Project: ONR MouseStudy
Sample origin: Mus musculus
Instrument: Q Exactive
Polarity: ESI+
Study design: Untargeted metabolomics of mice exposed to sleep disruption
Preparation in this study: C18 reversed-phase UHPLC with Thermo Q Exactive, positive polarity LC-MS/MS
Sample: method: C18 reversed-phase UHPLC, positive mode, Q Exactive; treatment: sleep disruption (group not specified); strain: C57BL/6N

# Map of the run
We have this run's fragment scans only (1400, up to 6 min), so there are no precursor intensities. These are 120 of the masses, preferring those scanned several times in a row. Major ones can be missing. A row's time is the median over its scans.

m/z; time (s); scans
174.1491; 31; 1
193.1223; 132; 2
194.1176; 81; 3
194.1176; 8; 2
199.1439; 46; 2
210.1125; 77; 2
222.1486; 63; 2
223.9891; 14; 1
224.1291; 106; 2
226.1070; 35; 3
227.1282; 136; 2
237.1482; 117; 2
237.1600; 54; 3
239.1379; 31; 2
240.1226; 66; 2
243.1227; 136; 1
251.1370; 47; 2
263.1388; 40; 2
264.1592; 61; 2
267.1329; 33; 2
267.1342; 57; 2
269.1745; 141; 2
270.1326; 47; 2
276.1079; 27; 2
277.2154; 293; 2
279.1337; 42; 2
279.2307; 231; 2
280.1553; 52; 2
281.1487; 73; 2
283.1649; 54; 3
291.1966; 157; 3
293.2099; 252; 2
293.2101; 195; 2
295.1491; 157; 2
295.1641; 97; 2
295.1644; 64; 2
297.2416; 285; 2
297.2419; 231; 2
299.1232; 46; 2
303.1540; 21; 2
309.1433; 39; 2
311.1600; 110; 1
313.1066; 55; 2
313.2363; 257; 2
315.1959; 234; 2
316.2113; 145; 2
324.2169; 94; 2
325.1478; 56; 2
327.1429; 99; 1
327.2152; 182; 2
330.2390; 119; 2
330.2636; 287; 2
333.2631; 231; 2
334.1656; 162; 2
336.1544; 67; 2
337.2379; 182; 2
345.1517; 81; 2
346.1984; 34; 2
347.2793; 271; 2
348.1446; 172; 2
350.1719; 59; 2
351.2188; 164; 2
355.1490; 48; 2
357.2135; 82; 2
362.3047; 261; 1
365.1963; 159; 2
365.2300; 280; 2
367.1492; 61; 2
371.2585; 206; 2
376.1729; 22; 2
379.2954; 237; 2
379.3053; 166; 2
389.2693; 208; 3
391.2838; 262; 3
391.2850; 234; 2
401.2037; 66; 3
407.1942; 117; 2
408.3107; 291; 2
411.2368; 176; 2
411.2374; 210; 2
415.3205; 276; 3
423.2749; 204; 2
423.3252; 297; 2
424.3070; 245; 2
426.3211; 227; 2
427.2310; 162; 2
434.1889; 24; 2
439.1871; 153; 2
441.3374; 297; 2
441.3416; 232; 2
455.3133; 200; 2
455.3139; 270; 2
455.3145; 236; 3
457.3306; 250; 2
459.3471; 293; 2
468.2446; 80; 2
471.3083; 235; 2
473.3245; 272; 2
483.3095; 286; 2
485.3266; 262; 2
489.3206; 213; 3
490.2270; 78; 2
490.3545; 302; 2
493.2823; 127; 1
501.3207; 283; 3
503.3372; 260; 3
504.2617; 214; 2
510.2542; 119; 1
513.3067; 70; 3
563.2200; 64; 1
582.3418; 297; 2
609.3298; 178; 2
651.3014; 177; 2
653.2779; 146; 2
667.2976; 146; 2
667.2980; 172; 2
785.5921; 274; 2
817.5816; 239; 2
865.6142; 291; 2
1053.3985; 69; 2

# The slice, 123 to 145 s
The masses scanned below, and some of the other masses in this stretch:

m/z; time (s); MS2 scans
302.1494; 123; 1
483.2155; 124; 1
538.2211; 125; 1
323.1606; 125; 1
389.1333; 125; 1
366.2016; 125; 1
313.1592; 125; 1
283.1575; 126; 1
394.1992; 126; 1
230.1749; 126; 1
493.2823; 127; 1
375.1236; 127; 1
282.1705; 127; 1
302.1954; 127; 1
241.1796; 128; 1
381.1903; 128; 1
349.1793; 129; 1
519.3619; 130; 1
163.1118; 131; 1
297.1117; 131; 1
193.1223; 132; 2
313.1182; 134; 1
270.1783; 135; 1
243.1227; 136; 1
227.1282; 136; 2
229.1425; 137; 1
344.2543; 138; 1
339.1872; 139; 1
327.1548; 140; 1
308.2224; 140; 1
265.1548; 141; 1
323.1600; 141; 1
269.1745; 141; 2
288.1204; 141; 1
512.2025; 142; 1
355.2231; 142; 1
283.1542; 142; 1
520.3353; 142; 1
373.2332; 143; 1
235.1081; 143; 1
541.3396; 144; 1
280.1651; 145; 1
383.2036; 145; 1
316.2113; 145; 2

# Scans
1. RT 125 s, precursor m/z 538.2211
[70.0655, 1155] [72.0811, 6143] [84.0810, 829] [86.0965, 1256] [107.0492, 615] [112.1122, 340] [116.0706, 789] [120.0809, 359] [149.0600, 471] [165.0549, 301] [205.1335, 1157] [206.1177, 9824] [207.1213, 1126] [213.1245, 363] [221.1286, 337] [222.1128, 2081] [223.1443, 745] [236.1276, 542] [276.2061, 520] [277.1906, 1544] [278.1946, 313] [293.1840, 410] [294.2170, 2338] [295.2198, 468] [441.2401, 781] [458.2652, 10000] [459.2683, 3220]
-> C25H36N3O8S+; most likely C25H35N3O8S as [M+H]+. No structure assigned. This scan alone may not settle the call.

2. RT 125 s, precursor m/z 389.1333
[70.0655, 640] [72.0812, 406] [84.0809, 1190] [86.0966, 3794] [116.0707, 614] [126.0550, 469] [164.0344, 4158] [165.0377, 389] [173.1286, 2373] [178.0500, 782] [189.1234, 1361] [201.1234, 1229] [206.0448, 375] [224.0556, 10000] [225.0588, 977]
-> C19H21N2O7+; most likely C19H20N2O7 as [M+H]+. No structure assigned. Likely class: Carboxylic acids and derivatives. This scan alone may not settle the call.

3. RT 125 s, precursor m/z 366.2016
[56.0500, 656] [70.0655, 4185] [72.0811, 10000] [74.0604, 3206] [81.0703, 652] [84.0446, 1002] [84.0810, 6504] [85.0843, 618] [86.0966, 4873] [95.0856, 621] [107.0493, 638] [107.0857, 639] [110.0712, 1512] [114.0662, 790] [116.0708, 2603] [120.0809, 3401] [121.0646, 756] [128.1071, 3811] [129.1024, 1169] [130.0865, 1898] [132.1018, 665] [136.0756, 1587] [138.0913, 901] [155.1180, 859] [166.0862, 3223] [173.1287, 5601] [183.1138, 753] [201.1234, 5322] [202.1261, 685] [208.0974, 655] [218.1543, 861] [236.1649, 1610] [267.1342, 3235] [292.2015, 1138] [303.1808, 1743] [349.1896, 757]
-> Fragments: 173.1287 C8H17N2O2+, 84.0810 C5H10N+, 72.0811 C4H10N+. C18H28N3O5+; most likely C18H27N3O5 as [M+H]+. No structure assigned. Likely class: Polypeptides.
Possible structures for C18H27N3O5 [M+H]+ (probability):
- Val-Thr-Phe, CC(C)C(N)C(=O)NC(C(=O)NC(Cc1ccccc1)C(=O)O)C(C)O 26%
- Thr-Val-Phe, CC(C)C(NC(=O)C(N)C(C)O)C(=O)NC(Cc1ccccc1)C(=O)O 8%
- other 66%

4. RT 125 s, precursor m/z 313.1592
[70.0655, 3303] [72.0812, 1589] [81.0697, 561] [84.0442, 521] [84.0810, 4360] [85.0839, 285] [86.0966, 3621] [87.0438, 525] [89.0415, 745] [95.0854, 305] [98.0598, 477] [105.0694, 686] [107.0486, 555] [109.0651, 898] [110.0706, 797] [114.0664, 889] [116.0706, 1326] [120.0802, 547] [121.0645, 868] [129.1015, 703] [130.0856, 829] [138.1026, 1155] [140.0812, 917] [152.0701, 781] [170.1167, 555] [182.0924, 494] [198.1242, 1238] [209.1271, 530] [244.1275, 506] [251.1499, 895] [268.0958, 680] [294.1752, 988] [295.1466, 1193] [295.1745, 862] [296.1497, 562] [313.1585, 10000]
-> Candidate ion formulas, none certain: C15H25N2O3S+, score 0.47; C11H25N2O8+, score 0.08. Fragments with one fitting formula: 116.0706 C5H10NO2+, 86.0966 C5H12N+, 84.0810 C5H10N+, 72.0812 C4H10N+, 70.0655 C4H8N+. Possible markers: 86.0966 (leucine or isoleucine immonium), 84.0810 (lysine or pipecolate immonium), 70.0655 (proline immonium).

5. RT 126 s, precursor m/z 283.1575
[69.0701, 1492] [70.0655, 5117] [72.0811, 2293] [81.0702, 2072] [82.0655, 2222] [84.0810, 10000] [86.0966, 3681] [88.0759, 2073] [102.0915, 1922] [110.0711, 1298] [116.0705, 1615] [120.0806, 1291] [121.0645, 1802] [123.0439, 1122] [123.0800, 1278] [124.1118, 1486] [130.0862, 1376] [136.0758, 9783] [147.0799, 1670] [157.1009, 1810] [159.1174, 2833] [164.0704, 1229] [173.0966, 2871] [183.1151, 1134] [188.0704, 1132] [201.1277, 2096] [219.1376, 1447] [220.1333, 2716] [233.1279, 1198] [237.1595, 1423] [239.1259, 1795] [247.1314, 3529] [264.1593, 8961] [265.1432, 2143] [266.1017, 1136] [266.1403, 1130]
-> Fragments with one fitting formula: 159.1174 C12H15+, 86.0966 C5H12N+, 84.0810 C5H10N+, 72.0811 C4H10N+, 70.0655 C4H8N+. Possible markers: 86.0966 (leucine or isoleucine immonium), 84.0810 (lysine or pipecolate immonium), 70.0655 (proline immonium).

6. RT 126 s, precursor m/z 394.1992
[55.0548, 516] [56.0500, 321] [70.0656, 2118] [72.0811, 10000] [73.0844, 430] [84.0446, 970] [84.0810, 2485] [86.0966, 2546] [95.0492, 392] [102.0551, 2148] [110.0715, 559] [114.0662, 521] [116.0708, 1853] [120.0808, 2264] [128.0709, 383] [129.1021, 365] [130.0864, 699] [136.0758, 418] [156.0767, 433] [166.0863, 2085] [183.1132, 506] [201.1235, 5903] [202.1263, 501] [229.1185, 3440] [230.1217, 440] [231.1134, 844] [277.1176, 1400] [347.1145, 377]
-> Tentatively Val-Glu-Phe, CC(C)C(N)C(=O)NC(CCC(=O)O)C(=O)NC(Cc1ccccc1)C(=O)O or a related isomer (C19H27N3O6, [M+H]+). Likely class: Carboxylic acids and derivatives.

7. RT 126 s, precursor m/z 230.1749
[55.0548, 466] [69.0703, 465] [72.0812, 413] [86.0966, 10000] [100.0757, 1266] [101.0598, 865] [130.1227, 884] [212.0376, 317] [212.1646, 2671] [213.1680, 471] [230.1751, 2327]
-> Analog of 3-hydroxypentanoyl leucine (CCC(O)CC(=O)NC(CC(C)C)C(=O)O); mass difference -1.9793, +CH2 -O. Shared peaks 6, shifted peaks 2. That gives C12H23NO3 ([M+H]+). The formula is firmer than the structure.

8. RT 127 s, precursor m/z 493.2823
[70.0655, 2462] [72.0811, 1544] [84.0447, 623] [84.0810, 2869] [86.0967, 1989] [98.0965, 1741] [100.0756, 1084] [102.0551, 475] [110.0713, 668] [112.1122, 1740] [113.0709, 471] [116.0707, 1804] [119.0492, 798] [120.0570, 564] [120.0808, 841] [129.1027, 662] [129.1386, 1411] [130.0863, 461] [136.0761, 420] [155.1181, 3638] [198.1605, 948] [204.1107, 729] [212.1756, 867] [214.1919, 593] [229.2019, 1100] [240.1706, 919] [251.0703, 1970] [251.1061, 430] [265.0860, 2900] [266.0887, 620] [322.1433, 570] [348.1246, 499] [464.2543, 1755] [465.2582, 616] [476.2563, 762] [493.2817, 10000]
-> Tentatively O=C1C2c3cc(ccc3OC2c2ccc(O)cc2)C2CC(O)=NCCCN1CCCCNCCCN2 or a related isomer (C28H36N4O4, [M+H]+).
Possible structures for C28H36N4O4 [M+H]+ (probability):
- O=C1C2c3cc(ccc3OC2c2ccc(O)cc2)C2CC(O)=NCCCN1CCCCNCCCN2 37%
- O=C1CC2NCCCNCCCCN(CCCN1)C(=O)C=Cc1ccc(O)c(c1)Oc1ccc2cc1 6%
- O=C1CC2NCCCCNCCCN(CCCN1)C(=O)C1c3cc2ccc3OC1c1ccc(O)cc1 4%
- O=C1CC2NCCCNCCCCN(CCCN1)C(=O)C1c3c(cccc32)OC1c1ccc(O)cc1 4%
- other 49%

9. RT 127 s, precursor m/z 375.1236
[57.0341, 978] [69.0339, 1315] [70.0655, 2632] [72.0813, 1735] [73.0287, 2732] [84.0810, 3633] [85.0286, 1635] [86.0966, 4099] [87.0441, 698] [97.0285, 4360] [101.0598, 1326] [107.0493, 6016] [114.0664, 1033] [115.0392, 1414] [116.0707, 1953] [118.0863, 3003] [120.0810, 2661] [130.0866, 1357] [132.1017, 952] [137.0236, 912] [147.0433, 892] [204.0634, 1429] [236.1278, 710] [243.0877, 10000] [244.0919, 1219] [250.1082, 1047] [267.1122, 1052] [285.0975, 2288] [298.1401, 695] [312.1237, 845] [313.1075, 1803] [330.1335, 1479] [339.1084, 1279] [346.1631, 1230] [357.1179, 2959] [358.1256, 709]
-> Fragments with one fitting formula: 120.0810 C8H10N+, 118.0863 C5H12NO2+, 86.0966 C5H12N+, 84.0810 C5H10N+, 73.0287 C3H5O2+. Possible markers: 120.0810 (phenylalanine immonium), 86.0966 (leucine or isoleucine immonium), 84.0810 (lysine or pipecolate immonium).

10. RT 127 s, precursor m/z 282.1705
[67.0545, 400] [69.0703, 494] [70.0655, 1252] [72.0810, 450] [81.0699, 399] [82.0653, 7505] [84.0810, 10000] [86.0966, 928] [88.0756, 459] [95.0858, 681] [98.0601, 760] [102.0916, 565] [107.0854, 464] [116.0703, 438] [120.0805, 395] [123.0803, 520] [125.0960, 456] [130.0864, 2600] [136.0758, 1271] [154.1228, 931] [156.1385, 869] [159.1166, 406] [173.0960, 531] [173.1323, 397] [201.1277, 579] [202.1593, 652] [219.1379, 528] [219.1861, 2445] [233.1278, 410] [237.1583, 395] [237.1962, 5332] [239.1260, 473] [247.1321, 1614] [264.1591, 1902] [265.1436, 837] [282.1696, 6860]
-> The ion is C15H24NO4+.

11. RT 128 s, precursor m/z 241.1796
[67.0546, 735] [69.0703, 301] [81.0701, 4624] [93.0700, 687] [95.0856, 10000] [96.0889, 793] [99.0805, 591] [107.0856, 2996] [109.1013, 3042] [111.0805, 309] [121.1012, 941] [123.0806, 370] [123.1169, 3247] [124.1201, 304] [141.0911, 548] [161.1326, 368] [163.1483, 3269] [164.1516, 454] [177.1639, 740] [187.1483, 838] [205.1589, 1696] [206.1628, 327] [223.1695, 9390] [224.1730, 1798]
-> Level 3: related to FA 18:2;O, with -C4H8 (-56.0626 Da). (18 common, 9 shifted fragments) Formula C14H24O3, [M+H]+. The scaffold is a hypothesis.

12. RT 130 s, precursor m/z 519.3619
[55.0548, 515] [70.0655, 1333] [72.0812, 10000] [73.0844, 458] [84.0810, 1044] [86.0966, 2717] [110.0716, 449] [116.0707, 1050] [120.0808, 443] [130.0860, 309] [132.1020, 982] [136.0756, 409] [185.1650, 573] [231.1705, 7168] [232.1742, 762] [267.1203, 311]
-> Candidate ion formulas, none certain: C30H51N2O3S+, score 0.16. Fragments with one fitting formula: 116.0707 C5H10NO2+, 86.0966 C5H12N+, 84.0810 C5H10N+, 72.0812 C4H10N+, 70.0655 C4H8N+. Possible markers: 86.0966 (leucine or isoleucine immonium).

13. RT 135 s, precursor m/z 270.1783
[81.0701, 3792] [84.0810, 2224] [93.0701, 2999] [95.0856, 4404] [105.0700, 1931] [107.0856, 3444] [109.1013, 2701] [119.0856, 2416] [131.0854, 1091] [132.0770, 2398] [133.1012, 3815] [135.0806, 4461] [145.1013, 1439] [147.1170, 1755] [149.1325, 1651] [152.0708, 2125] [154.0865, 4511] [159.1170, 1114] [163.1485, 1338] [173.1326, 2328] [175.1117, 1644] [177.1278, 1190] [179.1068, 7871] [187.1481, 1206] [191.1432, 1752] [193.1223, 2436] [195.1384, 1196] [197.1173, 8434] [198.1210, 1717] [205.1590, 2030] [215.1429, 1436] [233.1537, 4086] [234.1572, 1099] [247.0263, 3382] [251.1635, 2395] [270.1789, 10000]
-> Fragments with one fitting formula: 84.0810 C5H10N+. Possible markers: 84.0810 (lysine or pipecolate immonium).

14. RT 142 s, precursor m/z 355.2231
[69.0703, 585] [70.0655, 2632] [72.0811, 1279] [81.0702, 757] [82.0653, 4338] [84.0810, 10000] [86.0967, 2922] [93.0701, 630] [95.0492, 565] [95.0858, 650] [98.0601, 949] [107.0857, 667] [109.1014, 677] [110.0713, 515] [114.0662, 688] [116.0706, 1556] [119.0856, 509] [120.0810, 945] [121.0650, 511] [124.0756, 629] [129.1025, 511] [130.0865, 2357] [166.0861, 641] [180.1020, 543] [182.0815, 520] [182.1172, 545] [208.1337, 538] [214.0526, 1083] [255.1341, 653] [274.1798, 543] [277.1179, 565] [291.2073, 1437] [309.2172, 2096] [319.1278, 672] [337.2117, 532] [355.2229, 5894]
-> Ion formula probably C18H31N2O5+.

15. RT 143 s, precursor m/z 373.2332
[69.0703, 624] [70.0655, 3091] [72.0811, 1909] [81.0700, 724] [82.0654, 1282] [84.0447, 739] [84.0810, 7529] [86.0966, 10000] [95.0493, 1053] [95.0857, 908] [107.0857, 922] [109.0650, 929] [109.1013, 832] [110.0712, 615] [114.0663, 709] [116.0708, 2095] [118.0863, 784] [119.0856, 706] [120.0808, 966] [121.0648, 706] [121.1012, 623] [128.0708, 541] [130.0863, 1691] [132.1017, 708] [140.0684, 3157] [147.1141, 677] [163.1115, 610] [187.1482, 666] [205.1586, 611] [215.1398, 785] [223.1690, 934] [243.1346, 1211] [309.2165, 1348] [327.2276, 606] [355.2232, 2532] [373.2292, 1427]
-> C18H33N2O6+; most likely C18H32N2O6 as [M+H]+. No structure assigned. Likely class: Carboxylic acids and derivatives.

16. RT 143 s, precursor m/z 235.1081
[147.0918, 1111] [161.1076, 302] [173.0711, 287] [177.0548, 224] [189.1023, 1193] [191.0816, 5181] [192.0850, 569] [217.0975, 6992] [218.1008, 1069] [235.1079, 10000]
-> [M+H]+ of C12H14N2O3; best candidate, uncertain: 4-(2-hydroxyethyl)-6,7-dimethyl-1H-quinoxaline-2,3-dione, Cc1cc2[nH]c(=O)c(=O)n(CCO)c2cc1C.
Possible structures for C12H14N2O3 [M+H]+ (probability):
- 4-(2-hydroxyethyl)-6,7-dimethyl-1H-quinoxaline-2,3-dione, Cc1cc2[nH]c(=O)c(=O)n(CCO)c2cc1C 56%
- other 44%

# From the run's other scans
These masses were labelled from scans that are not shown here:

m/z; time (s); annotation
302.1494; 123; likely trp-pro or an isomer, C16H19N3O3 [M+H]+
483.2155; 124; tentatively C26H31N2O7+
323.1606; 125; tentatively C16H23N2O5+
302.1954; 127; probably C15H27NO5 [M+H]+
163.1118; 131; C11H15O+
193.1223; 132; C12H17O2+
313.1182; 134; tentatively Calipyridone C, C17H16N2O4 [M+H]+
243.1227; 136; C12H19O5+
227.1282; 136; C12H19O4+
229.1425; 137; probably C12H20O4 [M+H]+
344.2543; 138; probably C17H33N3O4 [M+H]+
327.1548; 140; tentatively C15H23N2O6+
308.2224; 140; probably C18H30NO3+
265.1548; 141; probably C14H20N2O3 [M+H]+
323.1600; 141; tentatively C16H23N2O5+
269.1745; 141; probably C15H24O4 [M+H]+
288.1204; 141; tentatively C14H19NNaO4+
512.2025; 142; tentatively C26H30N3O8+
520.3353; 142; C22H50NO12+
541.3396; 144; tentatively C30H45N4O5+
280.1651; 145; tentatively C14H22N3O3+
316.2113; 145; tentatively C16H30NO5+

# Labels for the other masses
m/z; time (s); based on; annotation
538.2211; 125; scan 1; probably C25H35N3O8S [M+H]+
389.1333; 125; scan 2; probably C19H20N2O7 [M+H]+
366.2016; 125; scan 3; probably C18H27N3O5 [M+H]+
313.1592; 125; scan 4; no label
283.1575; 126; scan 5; no label
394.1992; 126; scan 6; tentatively Val-Glu-Phe or an isomer, C19H27N3O6 [M+H]+
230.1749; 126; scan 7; probably C12H23NO3 [M+H]+
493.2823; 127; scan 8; tentatively O=C1C2c3cc(ccc3OC2c2ccc(O)cc2)C2CC(O)=NCCCN1CCCCNCCCN2 or an isomer, C28H36N4O4 [M+H]+
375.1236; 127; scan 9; no label
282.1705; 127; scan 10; C15H24NO4+
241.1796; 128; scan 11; probably C14H24O3 [M+H]+
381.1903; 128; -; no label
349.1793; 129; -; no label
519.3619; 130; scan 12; no label
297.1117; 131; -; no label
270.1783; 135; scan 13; no label
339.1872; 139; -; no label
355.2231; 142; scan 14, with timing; probably [M+H-H2O]+ of the molecule that gives 373.2332 (C18H32N2O6)
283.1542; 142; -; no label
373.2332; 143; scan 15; probably C18H32N2O6 [M+H]+
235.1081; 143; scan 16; tentatively 4-(2-hydroxyethyl)-6,7-dimethyl-1H-quinoxaline-2,3-dione, C12H14N2O3 [M+H]+
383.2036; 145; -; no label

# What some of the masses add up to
- At 143 s, 2 masses probably come from one molecule, C18H32N2O6: 373.2332 [M+H]+ and 355.2231 [M+H-H2O]+.